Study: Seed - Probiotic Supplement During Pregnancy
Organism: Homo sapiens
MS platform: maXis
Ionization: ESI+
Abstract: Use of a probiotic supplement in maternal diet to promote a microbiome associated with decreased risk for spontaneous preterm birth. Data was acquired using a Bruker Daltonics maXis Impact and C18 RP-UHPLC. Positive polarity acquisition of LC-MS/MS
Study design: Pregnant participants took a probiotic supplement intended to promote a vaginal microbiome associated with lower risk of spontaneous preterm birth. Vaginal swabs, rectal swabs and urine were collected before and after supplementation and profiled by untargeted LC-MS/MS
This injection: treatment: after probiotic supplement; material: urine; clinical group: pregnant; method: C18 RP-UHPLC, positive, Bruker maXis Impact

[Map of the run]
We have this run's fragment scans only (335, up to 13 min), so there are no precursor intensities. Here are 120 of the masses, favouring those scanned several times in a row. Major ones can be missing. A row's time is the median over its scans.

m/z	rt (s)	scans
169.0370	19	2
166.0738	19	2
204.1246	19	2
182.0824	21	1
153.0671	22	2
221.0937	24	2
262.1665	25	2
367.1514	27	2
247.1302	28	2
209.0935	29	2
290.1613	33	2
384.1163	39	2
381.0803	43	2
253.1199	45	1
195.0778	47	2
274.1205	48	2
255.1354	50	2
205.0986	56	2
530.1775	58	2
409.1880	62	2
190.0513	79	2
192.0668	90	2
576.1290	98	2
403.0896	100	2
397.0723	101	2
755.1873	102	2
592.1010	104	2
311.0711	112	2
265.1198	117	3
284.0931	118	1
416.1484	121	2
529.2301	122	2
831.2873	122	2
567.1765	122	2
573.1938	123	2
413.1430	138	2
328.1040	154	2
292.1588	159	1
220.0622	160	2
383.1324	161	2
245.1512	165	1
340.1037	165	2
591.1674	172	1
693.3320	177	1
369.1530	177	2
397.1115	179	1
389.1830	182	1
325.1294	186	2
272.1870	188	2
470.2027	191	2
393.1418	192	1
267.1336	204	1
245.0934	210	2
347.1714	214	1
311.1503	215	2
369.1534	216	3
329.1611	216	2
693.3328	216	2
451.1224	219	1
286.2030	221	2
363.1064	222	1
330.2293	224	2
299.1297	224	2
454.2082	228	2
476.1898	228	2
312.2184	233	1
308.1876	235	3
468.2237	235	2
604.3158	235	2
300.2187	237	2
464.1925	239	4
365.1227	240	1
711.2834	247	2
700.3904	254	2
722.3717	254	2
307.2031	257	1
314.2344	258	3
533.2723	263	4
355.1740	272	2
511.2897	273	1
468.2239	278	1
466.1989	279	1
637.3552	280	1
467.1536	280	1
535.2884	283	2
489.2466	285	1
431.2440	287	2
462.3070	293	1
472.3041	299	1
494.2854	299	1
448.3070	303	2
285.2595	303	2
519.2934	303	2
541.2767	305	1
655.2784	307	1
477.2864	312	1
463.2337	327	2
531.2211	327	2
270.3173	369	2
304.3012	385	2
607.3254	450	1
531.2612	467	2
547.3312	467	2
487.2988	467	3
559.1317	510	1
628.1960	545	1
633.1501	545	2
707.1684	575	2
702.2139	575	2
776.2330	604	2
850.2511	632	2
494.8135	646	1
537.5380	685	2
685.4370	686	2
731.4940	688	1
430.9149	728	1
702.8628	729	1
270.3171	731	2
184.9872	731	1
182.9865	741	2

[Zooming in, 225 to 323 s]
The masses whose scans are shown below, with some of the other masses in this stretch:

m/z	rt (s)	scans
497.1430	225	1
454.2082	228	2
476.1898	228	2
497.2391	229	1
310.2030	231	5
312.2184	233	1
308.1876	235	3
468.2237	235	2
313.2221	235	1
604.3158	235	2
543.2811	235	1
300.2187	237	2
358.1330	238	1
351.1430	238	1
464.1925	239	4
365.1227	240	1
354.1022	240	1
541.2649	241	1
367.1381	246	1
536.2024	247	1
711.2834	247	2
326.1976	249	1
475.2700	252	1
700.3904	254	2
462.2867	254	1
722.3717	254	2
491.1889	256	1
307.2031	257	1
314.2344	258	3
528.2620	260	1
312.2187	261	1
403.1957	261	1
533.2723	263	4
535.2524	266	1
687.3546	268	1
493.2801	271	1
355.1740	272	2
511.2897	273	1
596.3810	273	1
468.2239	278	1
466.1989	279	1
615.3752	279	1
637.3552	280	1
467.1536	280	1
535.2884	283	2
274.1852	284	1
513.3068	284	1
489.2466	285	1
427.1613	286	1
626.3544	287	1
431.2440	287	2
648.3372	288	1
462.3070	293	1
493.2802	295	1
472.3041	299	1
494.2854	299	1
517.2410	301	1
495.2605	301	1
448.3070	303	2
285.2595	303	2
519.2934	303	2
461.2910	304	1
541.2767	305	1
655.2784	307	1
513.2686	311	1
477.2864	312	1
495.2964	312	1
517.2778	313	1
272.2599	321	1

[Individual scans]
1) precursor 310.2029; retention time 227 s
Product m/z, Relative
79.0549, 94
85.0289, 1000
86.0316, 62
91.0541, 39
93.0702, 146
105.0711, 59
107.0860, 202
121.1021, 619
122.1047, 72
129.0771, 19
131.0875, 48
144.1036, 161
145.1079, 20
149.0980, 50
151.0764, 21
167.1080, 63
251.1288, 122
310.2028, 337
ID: [M+H]+ of CAR 10:3, C17H27NO4 (rule-based lipid annotation).
Fragment ions: 79.0549: C6H7+; 85.0289: C4H5O2+; 93.0702: C7H9+; 105.0711: C8H9+; 107.0860: C8H11+; 121.1021: C9H13+ (loss of C8H15NO4); 144.1036: C7H14NO2+ (loss of C10H14O2); 167.1080: C10H15O2+ (loss of C7H13NO2); 251.1288: C14H19O4+ (loss of C3H9N); 310.2028: precursor

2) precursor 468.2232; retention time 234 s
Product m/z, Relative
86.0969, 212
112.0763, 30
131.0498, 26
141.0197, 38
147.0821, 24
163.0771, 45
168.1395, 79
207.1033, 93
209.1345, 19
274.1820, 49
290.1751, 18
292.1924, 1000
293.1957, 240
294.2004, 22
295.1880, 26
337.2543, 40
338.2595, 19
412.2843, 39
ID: Ion C23H34NO9+, likely [M+H]+ of C23H33NO9; structure open.
Structure candidates for C23H33NO9 [M+H]+, most likely first: COc1cc(CCCCC(=O)N2CCCCC2)ccc1OC1OC(C(=O)O)C(O)C(O)C1O (in silico): 20%; something else: 80%
Fragment ions: 86.0969: C5H12N+; 163.0771: C10H11O2+; 168.1395: C10H18NO+; 207.1033: C12H15O3+; 274.1820: C17H24NO2+ (loss of C6H10O7); 292.1924: C17H26NO3+ (loss of C6H8O6)

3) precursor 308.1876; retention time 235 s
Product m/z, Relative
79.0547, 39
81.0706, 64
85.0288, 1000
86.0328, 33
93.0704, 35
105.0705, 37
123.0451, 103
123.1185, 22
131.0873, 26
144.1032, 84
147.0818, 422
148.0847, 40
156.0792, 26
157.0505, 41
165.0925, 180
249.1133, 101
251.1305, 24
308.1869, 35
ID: The ion is C17H26NO4+.
Fragment ions: 81.0706: C6H9+; 85.0288: C4H5O2+; 123.0451: C7H7O2+ (loss of C10H19NO2); 144.1032: C7H14NO2+ (loss of C10H12O2); 147.0818: C10H11O+ (loss of C7H15NO3); 157.0505: C7H9O4+ (loss of C10H17N); 165.0925: C10H13O2+ (loss of C7H13NO2); 249.1133: C14H17O4+ (loss of C3H9N); 308.1869: precursor

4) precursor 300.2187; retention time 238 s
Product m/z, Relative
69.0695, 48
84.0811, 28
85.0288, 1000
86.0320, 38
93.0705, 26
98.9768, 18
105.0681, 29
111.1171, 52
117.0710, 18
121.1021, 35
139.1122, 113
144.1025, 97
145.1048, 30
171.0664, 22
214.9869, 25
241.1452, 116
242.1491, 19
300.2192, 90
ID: CAR 9:1, C16H29NO4, [M+H]+; acylcarnitine by its class-specific fragments. Double-bond position and branching are not determined.
Fragment ions: 69.0695: C5H9+; 85.0288: C4H5O2+; 111.1171: C8H15+ (loss of C8H15NO4); 139.1122: C9H15O+ (loss of C7H15NO3); 144.1025: C7H14NO2+ (loss of C9H16O2); 241.1452: C13H21O4+ (loss of C3H9N); 300.2192: precursor

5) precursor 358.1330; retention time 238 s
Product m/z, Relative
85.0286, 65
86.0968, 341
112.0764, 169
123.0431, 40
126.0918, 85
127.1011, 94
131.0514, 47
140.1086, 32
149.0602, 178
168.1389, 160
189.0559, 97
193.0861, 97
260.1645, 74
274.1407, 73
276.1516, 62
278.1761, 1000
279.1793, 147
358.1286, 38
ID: Ion C16H24NO6S+, likely [M+H]+ of C16H23NO6S; structure open.
Structure candidates for C16H23NO6S [M+H]+, most likely first: Desmethyltetrahydropiperine sulfate, O=C(CCCCc1ccc(O)c(OS(=O)(=O)O)c1)N1CCCCC1: 42%; O=C(CCCCc1ccc(OS(=O)(=O)O)c(O)c1)N1CCCCC1 (in silico): 7%; something else: 51%
Fragment ions: 85.0286: C4H5O2+; 86.0968: C5H12N+; 112.0764: C6H10NO+; 126.0918: C7H12NO+; 149.0602: C9H9O2+; 168.1389: C10H18NO+ (loss of C6H6O5S); 189.0559: C11H9O3+; 193.0861: C11H13O3+ (loss of C5H11NO3S); 260.1645: C16H22NO2+ (loss of H2O4S); 278.1761: C16H24NO3+ (loss of SO3)

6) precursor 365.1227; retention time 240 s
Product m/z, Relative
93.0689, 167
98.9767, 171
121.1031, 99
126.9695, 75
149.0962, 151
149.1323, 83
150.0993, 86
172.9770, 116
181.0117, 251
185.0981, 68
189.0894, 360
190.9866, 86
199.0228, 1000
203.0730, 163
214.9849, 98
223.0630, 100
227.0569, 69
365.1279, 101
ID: The ion is C16H22NaO8+.
Fragment ions: 149.0962: C10H13O+; 181.0117: C6H6NaO5+ (loss of C10H16O3); 185.0981: C13H13O+; 189.0894: C10H14NaO2+ (loss of C6H8O6); 199.0228: C6H8NaO6+ (loss of C10H14O2); 227.0569: C10H11O6+ (loss of C6H11NaO2)

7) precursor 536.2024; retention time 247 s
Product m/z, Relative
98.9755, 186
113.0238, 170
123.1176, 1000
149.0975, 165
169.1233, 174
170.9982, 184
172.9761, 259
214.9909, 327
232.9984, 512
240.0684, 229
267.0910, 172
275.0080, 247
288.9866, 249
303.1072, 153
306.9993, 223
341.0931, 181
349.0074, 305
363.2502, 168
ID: Fragments with one fitting formula: 149.0975 C10H13O+, 123.1176 C9H15+, 113.0238 C5H5O3+.

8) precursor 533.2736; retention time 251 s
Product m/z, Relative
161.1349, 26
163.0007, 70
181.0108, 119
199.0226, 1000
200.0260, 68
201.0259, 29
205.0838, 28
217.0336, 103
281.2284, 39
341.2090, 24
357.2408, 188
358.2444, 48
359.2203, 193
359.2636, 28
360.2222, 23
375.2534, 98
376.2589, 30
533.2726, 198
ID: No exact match. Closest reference: a known compound, CC(CC(=O)O)C1CCC2C3C(O)CC4CC(OC5OC(C(=O)O)C(O)C(O)C5O)CCC4(C)C3CCC12C ([M+Na]+ 577.2983), shifted by -44.0262 (-C2H4O). So [M+Na]+ of C27H42O9. The scaffold is a hypothesis.
Fragment ions: 163.0007: C6H4NaO4+; 181.0108: C6H6NaO5+; 199.0226: C6H8NaO6+; 217.0336: C6H10NaO7+; 281.2284: C21H29+; 357.2408: C21H34NaO3+ (loss of C6H8O6); 533.2726: precursor

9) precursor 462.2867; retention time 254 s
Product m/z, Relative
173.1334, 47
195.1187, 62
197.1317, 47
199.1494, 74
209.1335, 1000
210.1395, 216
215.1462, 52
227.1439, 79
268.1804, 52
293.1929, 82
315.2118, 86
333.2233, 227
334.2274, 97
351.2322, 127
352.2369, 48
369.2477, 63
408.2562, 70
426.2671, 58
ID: The ion is C26H40NO6+. Likely class: Steroids and steroid derivatives.
Fragment ions: 173.1334: C13H17+; 195.1187: C15H15+; 199.1494: C15H19+; 209.1335: C16H17+; 227.1439: C16H19O+; 315.2118: C24H27+; 333.2233: C24H29O+; 351.2322: C24H31O2+; 408.2562: C26H34NO3+ (loss of 3 H2O); 426.2671: C26H36NO4+ (loss of 2 H2O)

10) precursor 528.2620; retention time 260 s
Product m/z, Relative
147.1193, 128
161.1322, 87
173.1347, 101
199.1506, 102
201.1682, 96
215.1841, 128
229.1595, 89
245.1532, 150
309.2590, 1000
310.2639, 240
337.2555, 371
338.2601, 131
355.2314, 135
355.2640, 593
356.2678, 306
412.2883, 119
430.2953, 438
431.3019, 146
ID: Ion C26H42NO8S+, likely [M+H]+ of C26H41NO8S; structure open. Likely class: Steroids and steroid derivatives.
Structure candidates for C26H41NO8S [M+H]+, most likely first: CC(CCC(=O)NCC(=O)O)C1CCC2C3CCC4CC(OS(=O)(=O)O)CCC4(C)C3CC(=O)C12C (in silico): 12%; something else: 88%
Fragment ions: 201.1682: C12H25S+; 215.1841: C13H27S+; 229.1595: C16H21O+; 309.2590: C23H33+; 337.2555: C24H33O+; 355.2314: C20H35O3S+ (loss of C6H7NO5); 355.2640: C24H35O2+ (loss of C2H7NO6S); 412.2883: C23H42NO3S+ (loss of C3O5)

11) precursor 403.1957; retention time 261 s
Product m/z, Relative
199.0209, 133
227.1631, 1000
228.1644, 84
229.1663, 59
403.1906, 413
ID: Ion C17H32NaO9+, likely [M+Na]+ of C17H32O9; structure open.
Fragment ions: 227.1631: C11H24NaO3+ (loss of C6H8O6)

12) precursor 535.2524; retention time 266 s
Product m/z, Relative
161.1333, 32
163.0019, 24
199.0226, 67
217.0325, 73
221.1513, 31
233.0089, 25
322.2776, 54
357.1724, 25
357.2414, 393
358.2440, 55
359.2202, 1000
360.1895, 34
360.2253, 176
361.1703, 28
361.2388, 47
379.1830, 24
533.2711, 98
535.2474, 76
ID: Ion C26H40NaO10+, likely [M+Na]+ of C26H40O10; structure open.
Fragment ions: 199.0226: C6H8NaO6+; 217.0325: C6H10NaO7+; 357.2414: C21H34NaO3+ (loss of C5H6O7); 359.2202: C20H32NaO4+ (loss of C6H8O6)

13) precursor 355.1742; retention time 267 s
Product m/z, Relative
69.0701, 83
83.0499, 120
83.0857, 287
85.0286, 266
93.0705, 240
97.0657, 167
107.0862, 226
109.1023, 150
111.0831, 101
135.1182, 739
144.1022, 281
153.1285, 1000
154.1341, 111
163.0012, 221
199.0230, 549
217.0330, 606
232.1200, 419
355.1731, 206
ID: Tentative composition C16H28NaO7+.
Structure candidates for C16H28O7 [M+Na]+, most likely first: CC1CCC(C(C)C)C(OC2OC(C(=O)O)C(O)C(O)C2O)C1: 35%; something else: 65%
Fragment ions: 69.0701: C5H9+; 83.0499: C5H7O+; 83.0857: C6H11+; 85.0286: C4H5O2+; 93.0705: C7H9+; 97.0657: C6H9O+; 107.0862: C8H11+; 109.1023: C8H13+; 135.1182: C10H15+; 153.1285: C10H17O+; 199.0230: C6H8NaO6+ (loss of C10H20O); 217.0330: C6H10NaO7+ (loss of C10H18); 355.1731: precursor

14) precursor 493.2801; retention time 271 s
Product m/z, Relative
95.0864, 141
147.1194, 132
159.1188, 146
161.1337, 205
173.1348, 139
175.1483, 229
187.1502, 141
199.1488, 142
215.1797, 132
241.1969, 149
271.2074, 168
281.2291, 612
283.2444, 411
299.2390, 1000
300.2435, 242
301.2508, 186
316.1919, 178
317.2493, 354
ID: Tentative composition C27H41O8+. Likely class: Steroids and steroid derivatives.
Structure candidates, most likely first: CC(=O)C1CCC2C3CC=C4CC(OC5OC(C(=O)O)C(O)C(O)C5O)CCC4(C)C3CCC12C as [M+H]+ (in silico): 9%; 17alpha-hydroxypregnanolone glucuronide, CC(=O)C1(O)CCC2C3CCC4CC(OC5OC(C(=O)O)C(O)C(O)C5O)CCC4(C)C3CCC21C as [M+H-H2O]+: 3%; something else: 88%
Fragment ions: 95.0864: C7H11+; 161.1337: C12H17+; 175.1483: C13H19+; 187.1502: C14H19+; 199.1488: C15H19+; 215.1797: C16H23+; 241.1969: C18H25+; 271.2074: C19H27O+; 281.2291: C21H29+; 283.2444: C21H31+; 299.2390: C21H31O+ (loss of C6H10O7); 317.2493: C21H33O2+ (loss of C6H8O6)

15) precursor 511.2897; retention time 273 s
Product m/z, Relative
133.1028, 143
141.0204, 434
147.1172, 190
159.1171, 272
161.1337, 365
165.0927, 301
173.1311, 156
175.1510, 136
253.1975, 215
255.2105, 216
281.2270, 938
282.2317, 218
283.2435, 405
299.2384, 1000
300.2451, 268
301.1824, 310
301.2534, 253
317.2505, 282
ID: Tentative composition C27H43O9+.
Fragment ions: 133.1028: C10H13+; 147.1172: C11H15+; 159.1171: C12H15+; 161.1337: C12H17+; 165.0927: C10H13O2+; 253.1975: C19H25+; 281.2270: C21H29+; 283.2435: C21H31+; 299.2384: C21H31O+; 300.2451: C21H32O+•; 301.1824: C19H25O3+; 301.2534: C21H33O+; 317.2505: C21H33O2+ (loss of C6H10O7)

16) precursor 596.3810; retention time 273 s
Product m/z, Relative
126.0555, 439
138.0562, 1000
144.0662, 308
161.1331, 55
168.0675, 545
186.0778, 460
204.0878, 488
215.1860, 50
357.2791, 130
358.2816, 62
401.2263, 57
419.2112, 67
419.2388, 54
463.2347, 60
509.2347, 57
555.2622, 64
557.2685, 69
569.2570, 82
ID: [M+H]+ of C32H53NO9; a weak lead is CC(=O)NC1C(OC2CC3C4CCC(C(C)CCC(=O)O)C4(C)CCC3C3(C)CCC(O)CC23)OC(CO)C(O)C1O or something close to it. Likely class: Steroids and steroid derivatives.
Structure candidates for C32H53NO9 [M+H]+, most likely first: CC(=O)NC1C(OC2CC3C4CCC(C(C)CCC(=O)O)C4(C)CCC3C3(C)CCC(O)CC23)OC(CO)C(O)C1O: 11%; CC(=O)NC1C(OC2CCC3(C)C(C2)CC(O)C2C3CCC3(C)C(C(C)CCC(=O)O)CCC23)OC(CO)C(O)C1O: 8%; CC(=O)NC1C(OC2CC3CC(O)CCC3(C)C3CCC4(C)C(C(C)CCC(=O)O)CCC4C23)OC(CO)C(O)C1O: 5%; CC(=O)NC1C(OC2CCC3(C)C(CCC4C3CC(O)C3(C)C(C(C)CCC(=O)O)CCC43)C2)OC(CO)C(O)C1O: 5%; CC(=O)NC1C(OC2CCC3(C)C(C2)C(O)CC2C4CCC(C(C)CCC(=O)O)C4(C)CCC23)OC(CO)C(O)C1O: 4%; something else: 67%
Fragment ions: 126.0555: C6H8NO2+; 138.0562: C7H8NO2+; 144.0662: C6H10NO3+; 161.1331: C12H17+; 186.0778: C8H12NO4+; 204.0878: C8H14NO5+; 357.2791: C24H37O2+

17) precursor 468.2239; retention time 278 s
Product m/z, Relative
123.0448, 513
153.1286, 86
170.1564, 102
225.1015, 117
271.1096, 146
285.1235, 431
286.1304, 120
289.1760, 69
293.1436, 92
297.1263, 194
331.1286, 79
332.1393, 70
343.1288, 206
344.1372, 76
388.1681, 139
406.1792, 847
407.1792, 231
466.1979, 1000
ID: Fragments with one fitting formula: 153.1286 C10H17O+.

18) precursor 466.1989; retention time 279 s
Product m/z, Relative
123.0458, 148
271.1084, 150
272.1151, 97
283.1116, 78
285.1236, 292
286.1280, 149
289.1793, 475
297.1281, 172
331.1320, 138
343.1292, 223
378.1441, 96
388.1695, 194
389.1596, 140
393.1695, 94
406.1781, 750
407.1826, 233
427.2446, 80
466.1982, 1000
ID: Tentative composition C25H28N3O6+. Likely class: Tetrapyrroles and derivatives.
Fragment ions: 271.1084: C15H15N2O3+ (loss of C10H13NO3); 272.1151: C12H18NO6+ (loss of C13H10N2); 283.1116: C19H13N3+•; 285.1236: C16H17N2O3+ (loss of C9H11NO3); 289.1793: C16H23N3O2+•; 297.1281: C22H17O+ (loss of C3H11N3O5); 331.1320: C17H19N2O5+ (loss of C8H9NO); 343.1292: C18H19N2O5+ (loss of C7H9NO); 389.1596: C19H23N3O6+•; 393.1695: C22H23N3O4+•; 406.1781: C23H24N3O4+ (loss of C2H4O2); 466.1982: precursor

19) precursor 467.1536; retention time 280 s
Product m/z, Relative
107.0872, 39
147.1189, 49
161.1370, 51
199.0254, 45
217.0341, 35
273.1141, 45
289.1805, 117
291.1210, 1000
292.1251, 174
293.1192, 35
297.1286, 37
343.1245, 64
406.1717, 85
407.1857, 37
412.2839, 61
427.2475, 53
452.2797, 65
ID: Tentative composition C20H28NaO11+. A better scan would help confirm this.
Structure candidates for C20H28O11 [M+Na]+, most likely first: CC12CCC(C(=O)OC3OC(C(=O)O)C(O)C(O)C3O)C(CCC(=O)O)C1CCC2=O: 15%; something else: 85%
Fragment ions: 199.0254: C8H7O6+; 273.1141: C16H17O4+; 291.1210: C14H20NaO5+ (loss of C6H8O6); 343.1245: C12H23O11+ (loss of C8H5Na)

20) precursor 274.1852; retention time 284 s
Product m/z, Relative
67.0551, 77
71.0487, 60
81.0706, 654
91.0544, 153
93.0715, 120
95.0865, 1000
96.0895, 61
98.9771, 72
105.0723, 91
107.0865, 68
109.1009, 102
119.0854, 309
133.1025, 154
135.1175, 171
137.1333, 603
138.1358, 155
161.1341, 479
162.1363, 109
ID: Tentative composition C14H28NO2S+.
Fragment ions: 67.0551: C5H7+; 71.0487: C4H7O+; 81.0706: C6H9+ (loss of C8H19NO2S); 91.0544: C7H7+; 95.0865: C7H11+ (loss of C7H17NO2S); 107.0865: C8H11+; 109.1009: C8H13+ (loss of C6H15NO2S); 119.0854: C9H11+; 133.1025: C10H13+; 135.1175: C10H15+; 137.1333: C10H17+ (loss of C4H11NO2S); 161.1341: C12H17+

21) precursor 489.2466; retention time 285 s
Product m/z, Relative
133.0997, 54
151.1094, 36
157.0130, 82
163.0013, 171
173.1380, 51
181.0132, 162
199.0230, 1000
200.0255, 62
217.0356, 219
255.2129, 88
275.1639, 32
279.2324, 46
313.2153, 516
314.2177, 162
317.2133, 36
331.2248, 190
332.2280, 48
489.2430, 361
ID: Likely Androsterone glucuronide, CC12CCC3C(CCC4CC(OC5OC(C(=O)O)C(O)C(O)C5O)CCC43C)C1CCC2=O or a close isomer (C25H38O8, [M+Na]+). Likely class: Steroids and steroid derivatives.
Fragment ions: 163.0013: C6H4NaO4+; 181.0132: C8H5O5+; 199.0230: C6H8NaO6+; 217.0356: C8H9O7+; 255.2129: C19H27+; 313.2153: C19H30NaO2+ (loss of C6H8O6); 331.2248: C19H32NaO3+ (loss of C6H6O5); 489.2430: precursor

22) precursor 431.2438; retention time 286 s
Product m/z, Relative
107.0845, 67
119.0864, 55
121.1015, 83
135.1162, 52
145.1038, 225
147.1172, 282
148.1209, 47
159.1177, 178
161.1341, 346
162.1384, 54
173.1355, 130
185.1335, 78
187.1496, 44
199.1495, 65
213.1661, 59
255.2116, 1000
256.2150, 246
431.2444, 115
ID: Likely Androsterone glucuronide, CC12CCC3C(CCC4CC(OC5OC(C(=O)O)C(O)C(O)C5O)CCC43C)C1CCC2=O or a close isomer (C25H38O8, [M+H-2H2O]+). Likely class: Steroids and steroid derivatives.
Fragment ions: 119.0864: C9H11+; 121.1015: C9H13+; 147.1172: C11H15+; 159.1177: C12H15+; 161.1341: C12H17+; 185.1335: C14H17+; 187.1496: C14H19+; 199.1495: C15H19+; 213.1661: C16H21+; 255.2116: C19H27+ (loss of C6H8O6); 431.2444: precursor

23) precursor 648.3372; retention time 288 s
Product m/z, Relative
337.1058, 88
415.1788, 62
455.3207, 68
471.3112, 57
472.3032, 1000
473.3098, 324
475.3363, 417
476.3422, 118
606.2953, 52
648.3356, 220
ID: Ion C32H51NNaO11+, likely [M+Na]+ of C32H51NO11; structure open. Likely class: Steroids and steroid derivatives.
Structure candidates for C32H51NO11 [M+Na]+, most likely first: Glycochenodeoxycholic acid 3-glucuronide, CC(CCC(=O)NCC(=O)O)C1CCC2C3C(O)CC4CC(OC5OC(C(=O)O)C(O)C(O)C5O)CCC4(C)C3CCC12C: 14%; CC(CCC(=O)NCC(=O)O)C1CCC2C3CCC4CC(OC5OC(C(=O)O)C(O)C(O)C5O)CCC4(C)C3CC(O)C12C (in silico): 10%; something else: 76%
Fragment ions: 455.3207: C29H43O4+ (loss of C3H8NNaO7); 473.3098: C23H46NaO8+ (loss of C9H5NO3); 606.2953: C29H45NNaO11+ (loss of C3H6); 648.3356: precursor

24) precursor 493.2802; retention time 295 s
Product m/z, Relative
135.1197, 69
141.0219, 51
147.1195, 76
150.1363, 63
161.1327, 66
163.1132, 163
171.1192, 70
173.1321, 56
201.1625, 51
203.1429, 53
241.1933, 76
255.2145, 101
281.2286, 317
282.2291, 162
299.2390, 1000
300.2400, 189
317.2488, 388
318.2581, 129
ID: Fragments with one fitting formula: 163.1132 C11H15O+, 161.1327 C12H17+.

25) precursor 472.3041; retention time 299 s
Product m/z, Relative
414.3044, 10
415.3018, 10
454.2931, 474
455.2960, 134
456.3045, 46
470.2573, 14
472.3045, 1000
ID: Tentative composition C26H43NNaO5+.
Fragment ions: 454.2931: C26H41NNaO4+ (loss of H2O); 472.3045: precursor

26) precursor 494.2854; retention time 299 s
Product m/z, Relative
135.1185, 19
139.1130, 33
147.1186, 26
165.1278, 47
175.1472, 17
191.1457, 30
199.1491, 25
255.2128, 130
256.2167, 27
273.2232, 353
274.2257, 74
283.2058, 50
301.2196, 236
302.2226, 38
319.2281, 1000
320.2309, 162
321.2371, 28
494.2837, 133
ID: Tentative composition C27H41O8+. The selected precursor is its M+1 isotope peak.

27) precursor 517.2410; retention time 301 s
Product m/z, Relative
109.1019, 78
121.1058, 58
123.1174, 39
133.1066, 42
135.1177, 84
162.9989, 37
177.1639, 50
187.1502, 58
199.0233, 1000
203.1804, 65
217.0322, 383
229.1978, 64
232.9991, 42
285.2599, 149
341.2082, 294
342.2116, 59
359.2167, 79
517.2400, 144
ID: Losses from the precursor: C6H8O6 to 341.2082. Fragments with one fitting formula: 135.1177 C10H15+, 109.1019 C8H13+.

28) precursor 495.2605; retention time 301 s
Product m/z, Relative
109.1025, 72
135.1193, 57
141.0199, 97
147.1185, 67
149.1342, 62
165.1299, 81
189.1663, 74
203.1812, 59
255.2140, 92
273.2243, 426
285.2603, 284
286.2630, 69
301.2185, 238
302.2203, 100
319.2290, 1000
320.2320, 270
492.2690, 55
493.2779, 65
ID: Tentative composition C26H39O9+.
Structure candidates for C26H38O9 [M+H]+, most likely first: CC12CCC3C(CCC4C(C)(C(=O)OC5OC(C(=O)O)C(O)C(O)C5O)CCCC34C)(CC1=O)C2 (in silico): 11%; something else: 89%
Fragment ions: 109.1025: C8H13+; 141.0199: C6H5O4+; 147.1185: C11H15+; 149.1342: C11H17+; 203.1812: C15H23+; 273.2243: C19H29O+; 285.2603: C21H33+; 301.2185: C20H29O2+ (loss of C6H10O7); 319.2290: C20H31O3+ (loss of C6H8O6)

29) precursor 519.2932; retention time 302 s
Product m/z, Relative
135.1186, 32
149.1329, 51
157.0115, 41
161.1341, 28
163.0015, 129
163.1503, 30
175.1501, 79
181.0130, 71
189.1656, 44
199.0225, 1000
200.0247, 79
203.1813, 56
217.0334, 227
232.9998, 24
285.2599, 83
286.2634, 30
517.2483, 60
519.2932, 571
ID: Likely Pregnanediol glucuronide, CC(O)C1CCC2C3CCC4CC(OC5OC(C(=O)O)C(O)C(O)C5O)CCC4(C)C3CCC12C or a close isomer (C27H44O8, [M+Na]+). Likely class: Steroids and steroid derivatives.
Fragment ions: 149.1329: C11H17+; 157.0115: C4H6NaO5+; 163.0015: C6H4NaO4+; 175.1501: C13H19+; 189.1656: C14H21+; 199.0225: C6H8NaO6+; 203.1813: C15H23+; 217.0334: C6H10NaO7+; 285.2599: C21H33+; 519.2932: precursor

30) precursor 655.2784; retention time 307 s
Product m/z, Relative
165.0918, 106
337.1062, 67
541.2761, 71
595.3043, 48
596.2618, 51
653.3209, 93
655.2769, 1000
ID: The ion is C36H39N4O8+. A better scan would help confirm this.

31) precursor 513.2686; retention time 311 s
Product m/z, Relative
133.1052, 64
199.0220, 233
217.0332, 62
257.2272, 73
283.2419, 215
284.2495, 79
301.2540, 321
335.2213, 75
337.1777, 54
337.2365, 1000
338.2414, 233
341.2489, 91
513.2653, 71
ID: Ion C24H42NaO10+, likely [M+Na]+ of C24H42O10; structure open. Likely class: Fatty Acyls.
Structure candidates for C24H42O10 [M+Na]+, most likely first: 12-O-Glucuronoside-13-hydroxyoctadec-9Z-enoate, CCCCCC(OC1OC(C(=O)O)C(O)C(O)C1O)C(O)CC=CCCCCCCCC(=O)O: 8%; 10-Hydroxy-octadec-12Z-enoate-9-glucuronide, CCCCCC=CCC(O)C(CCCCCCCC(=O)O)OC1OC(C(=O)O)C(O)C(O)C1O: 7%; 9-Hydroxy-10-O-glucuronoside-12Z-octadecenoate, CCCCCC=CCC(OC1OC(C(=O)O)C(O)C(O)C1O)C(O)CCCCCCCC(=O)O: 7%; 12-Hydroxy-13-O-glucuronoside-octadec-9Z-enoate, CCCCCC(O)C(CC=CCCCCCCCC(=O)O)OC1OC(C(=O)O)C(O)C(O)C1O: 4%; something else: 74%
Fragment ions: 199.0220: C6H8NaO6+; 217.0332: C6H10NaO7+; 257.2272: C19H29+; 301.2540: C21H33O+; 335.2213: C18H32NaO4+ (loss of C6H10O6); 337.2365: C18H34NaO4+ (loss of C6H8O6); 513.2653: precursor

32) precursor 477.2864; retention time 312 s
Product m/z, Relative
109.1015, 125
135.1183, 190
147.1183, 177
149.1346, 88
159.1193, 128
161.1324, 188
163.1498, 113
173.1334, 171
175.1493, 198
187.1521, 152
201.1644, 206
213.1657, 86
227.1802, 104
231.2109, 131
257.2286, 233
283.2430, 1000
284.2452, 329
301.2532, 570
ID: Tentative composition C27H41O7+. Likely class: Steroids and steroid derivatives.
Fragment ions: 109.1015: C8H13+; 135.1183: C10H15+; 147.1183: C11H15+; 161.1324: C12H17+; 163.1498: C12H19+; 173.1334: C13H17+; 175.1493: C13H19+; 201.1644: C15H21+; 213.1657: C16H21+; 227.1802: C17H23+; 231.2109: C17H27+; 257.2286: C19H29+; 283.2430: C21H31+ (loss of C6H10O7); 301.2532: C21H33O+ (loss of C6H8O6)

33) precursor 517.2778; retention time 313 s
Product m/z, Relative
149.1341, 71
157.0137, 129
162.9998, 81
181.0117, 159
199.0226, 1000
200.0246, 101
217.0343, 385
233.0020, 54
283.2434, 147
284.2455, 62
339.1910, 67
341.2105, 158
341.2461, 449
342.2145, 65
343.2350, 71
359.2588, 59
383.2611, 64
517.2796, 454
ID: Ion C27H42NaO8+, likely [M+Na]+ of C27H42O8; structure open. Likely class: Steroids and steroid derivatives.
Structure candidates for C27H42O8 [M+Na]+, most likely first: CC(=O)C1CCC2C3CCC4CC(OC5OC(C(=O)O)C(O)C(O)C5O)CCC4(C)C3CCC12C (in silico): 17%; something else: 83%
Fragment ions: 149.1341: C11H17+; 157.0137: C6H5O5+; 181.0117: C6H6NaO5+; 199.0226: C6H8NaO6+; 283.2434: C21H31+; 341.2105: C20H30NaO3+ (loss of C7H12O5); 341.2461: C21H34NaO2+ (loss of C6H8O6); 383.2611: C25H35O3+; 517.2796: precursor

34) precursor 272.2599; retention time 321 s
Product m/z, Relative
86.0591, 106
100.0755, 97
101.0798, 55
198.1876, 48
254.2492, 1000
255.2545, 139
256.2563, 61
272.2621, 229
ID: Ion C16H34NO2+, likely [M+H]+ of C16H33NO2; structure open. A better scan would help confirm this.
Fragment ions: 100.0755: C5H10NO+ (loss of C11H24O); 254.2492: C16H32NO+ (loss of H2O); 272.2621: precursor

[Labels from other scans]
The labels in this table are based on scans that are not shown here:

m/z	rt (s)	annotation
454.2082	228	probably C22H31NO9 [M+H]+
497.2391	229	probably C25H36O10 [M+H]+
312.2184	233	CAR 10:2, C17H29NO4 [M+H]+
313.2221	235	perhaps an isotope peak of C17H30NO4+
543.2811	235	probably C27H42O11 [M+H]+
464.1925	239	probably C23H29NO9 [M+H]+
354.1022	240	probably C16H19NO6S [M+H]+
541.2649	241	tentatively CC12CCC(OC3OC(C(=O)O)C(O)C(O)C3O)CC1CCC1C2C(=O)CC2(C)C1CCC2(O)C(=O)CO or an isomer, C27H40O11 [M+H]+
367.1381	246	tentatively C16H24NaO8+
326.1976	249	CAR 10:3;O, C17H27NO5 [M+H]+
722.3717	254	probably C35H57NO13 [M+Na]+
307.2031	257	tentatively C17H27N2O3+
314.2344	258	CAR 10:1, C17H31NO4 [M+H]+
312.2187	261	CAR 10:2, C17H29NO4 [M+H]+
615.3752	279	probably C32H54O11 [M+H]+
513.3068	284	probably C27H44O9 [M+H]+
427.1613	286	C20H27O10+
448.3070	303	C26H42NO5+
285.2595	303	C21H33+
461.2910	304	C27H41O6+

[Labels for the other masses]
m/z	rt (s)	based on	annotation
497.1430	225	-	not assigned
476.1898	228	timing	probably [M+Na]+ of the molecule that gives 454.2082 (C22H31NO9)
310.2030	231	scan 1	CAR 10:3, C17H27NO4 [M+H]+
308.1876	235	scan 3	C17H26NO4+
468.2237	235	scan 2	probably C23H33NO9 [M+H]+
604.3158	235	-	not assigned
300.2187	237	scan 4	CAR 9:1, C16H29NO4 [M+H]+
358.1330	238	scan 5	probably C16H23NO6S [M+H]+
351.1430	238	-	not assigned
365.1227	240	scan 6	C16H22NaO8+
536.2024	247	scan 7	not assigned
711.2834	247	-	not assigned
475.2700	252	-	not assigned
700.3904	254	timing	probably [M+H]+ of the molecule that gives 722.3717 (C35H57NO13)
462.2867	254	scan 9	C26H40NO6+
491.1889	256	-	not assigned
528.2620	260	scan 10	probably C26H41NO8S [M+H]+
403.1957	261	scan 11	probably C17H32O9 [M+Na]+
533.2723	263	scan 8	probably C27H42O9 [M+Na]+
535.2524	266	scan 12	probably C26H40O10 [M+Na]+
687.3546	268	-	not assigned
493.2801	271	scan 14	tentatively C27H41O8+
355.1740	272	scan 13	tentatively C16H28NaO7+
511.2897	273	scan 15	tentatively C27H43O9+
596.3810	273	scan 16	tentatively CC(=O)NC1C(OC2CC3C4CCC(C(C)CCC(=O)O)C4(C)CCC3C3(C)CCC(O)CC23)OC(CO)C(O)C1O or an isomer, C32H53NO9 [M+H]+
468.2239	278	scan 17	not assigned
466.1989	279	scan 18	tentatively C25H28N3O6+
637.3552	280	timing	probably [M+Na]+ of the molecule that gives 615.3752 (C32H54O11)
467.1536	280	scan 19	tentatively C20H28NaO11+
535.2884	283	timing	probably [M+Na]+ of the molecule that gives 513.3068 (C27H44O9)
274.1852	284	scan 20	tentatively C14H28NO2S+
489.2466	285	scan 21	likely Androsterone glucuronide or an isomer, C25H38O8 [M+Na]+
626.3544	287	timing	probably [M+H]+ of the molecule that gives 648.3372 (C32H51NO11)
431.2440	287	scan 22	likely Androsterone glucuronide or an isomer, C25H38O8 [M+H-2H2O]+
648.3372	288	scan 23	probably C32H51NO11 [M+Na]+
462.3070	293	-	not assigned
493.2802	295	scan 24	not assigned
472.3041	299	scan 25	tentatively C26H43NNaO5+
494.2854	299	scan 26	perhaps an isotope peak of C27H41O8+
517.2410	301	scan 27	not assigned
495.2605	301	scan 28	tentatively C26H39O9+
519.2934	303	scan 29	likely Pregnanediol glucuronide or an isomer, C27H44O8 [M+Na]+
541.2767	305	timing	probably [M+2Na-H]+ of the molecule that gives 519.2934 (likely Pregnanediol glucuronide or an isomer)
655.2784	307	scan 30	probably C36H39N4O8+
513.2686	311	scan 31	probably C24H42O10 [M+Na]+
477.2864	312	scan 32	tentatively C27H41O7+
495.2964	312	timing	probably [M+H]+ of the molecule that gives 517.2778 (C27H42O8)
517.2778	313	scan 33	probably C27H42O8 [M+Na]+
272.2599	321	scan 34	probably C16H33NO2 [M+H]+

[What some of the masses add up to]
- At 228 s, 2 masses probably come from one molecule, C22H31NO9: 454.2082 [M+H]+ and 476.1898 [M+Na]+.
- At 254 s, 2 masses probably come from one molecule, C35H57NO13: 722.3717 [M+Na]+ and 700.3904 [M+H]+.
- At 279 s, 2 masses probably come from one molecule, C32H54O11: 615.3752 [M+H]+ and 637.3552 [M+Na]+.
- At 284 s, 2 masses probably come from one molecule, C27H44O9: 513.3068 [M+H]+ and 535.2884 [M+Na]+.
- At 288 s, 2 masses probably come from one molecule, C32H51NO11: 648.3372 [M+Na]+ and 626.3544 [M+H]+.
- At 303 s, 2 masses probably come from one molecule, likely Pregnanediol glucuronide or an isomer (C27H44O8): 519.2934 [M+Na]+ and 541.2767 [M+2Na-H]+.
- At 313 s, 2 masses probably come from one molecule, C27H42O8: 517.2778 [M+Na]+ and 495.2964 [M+H]+.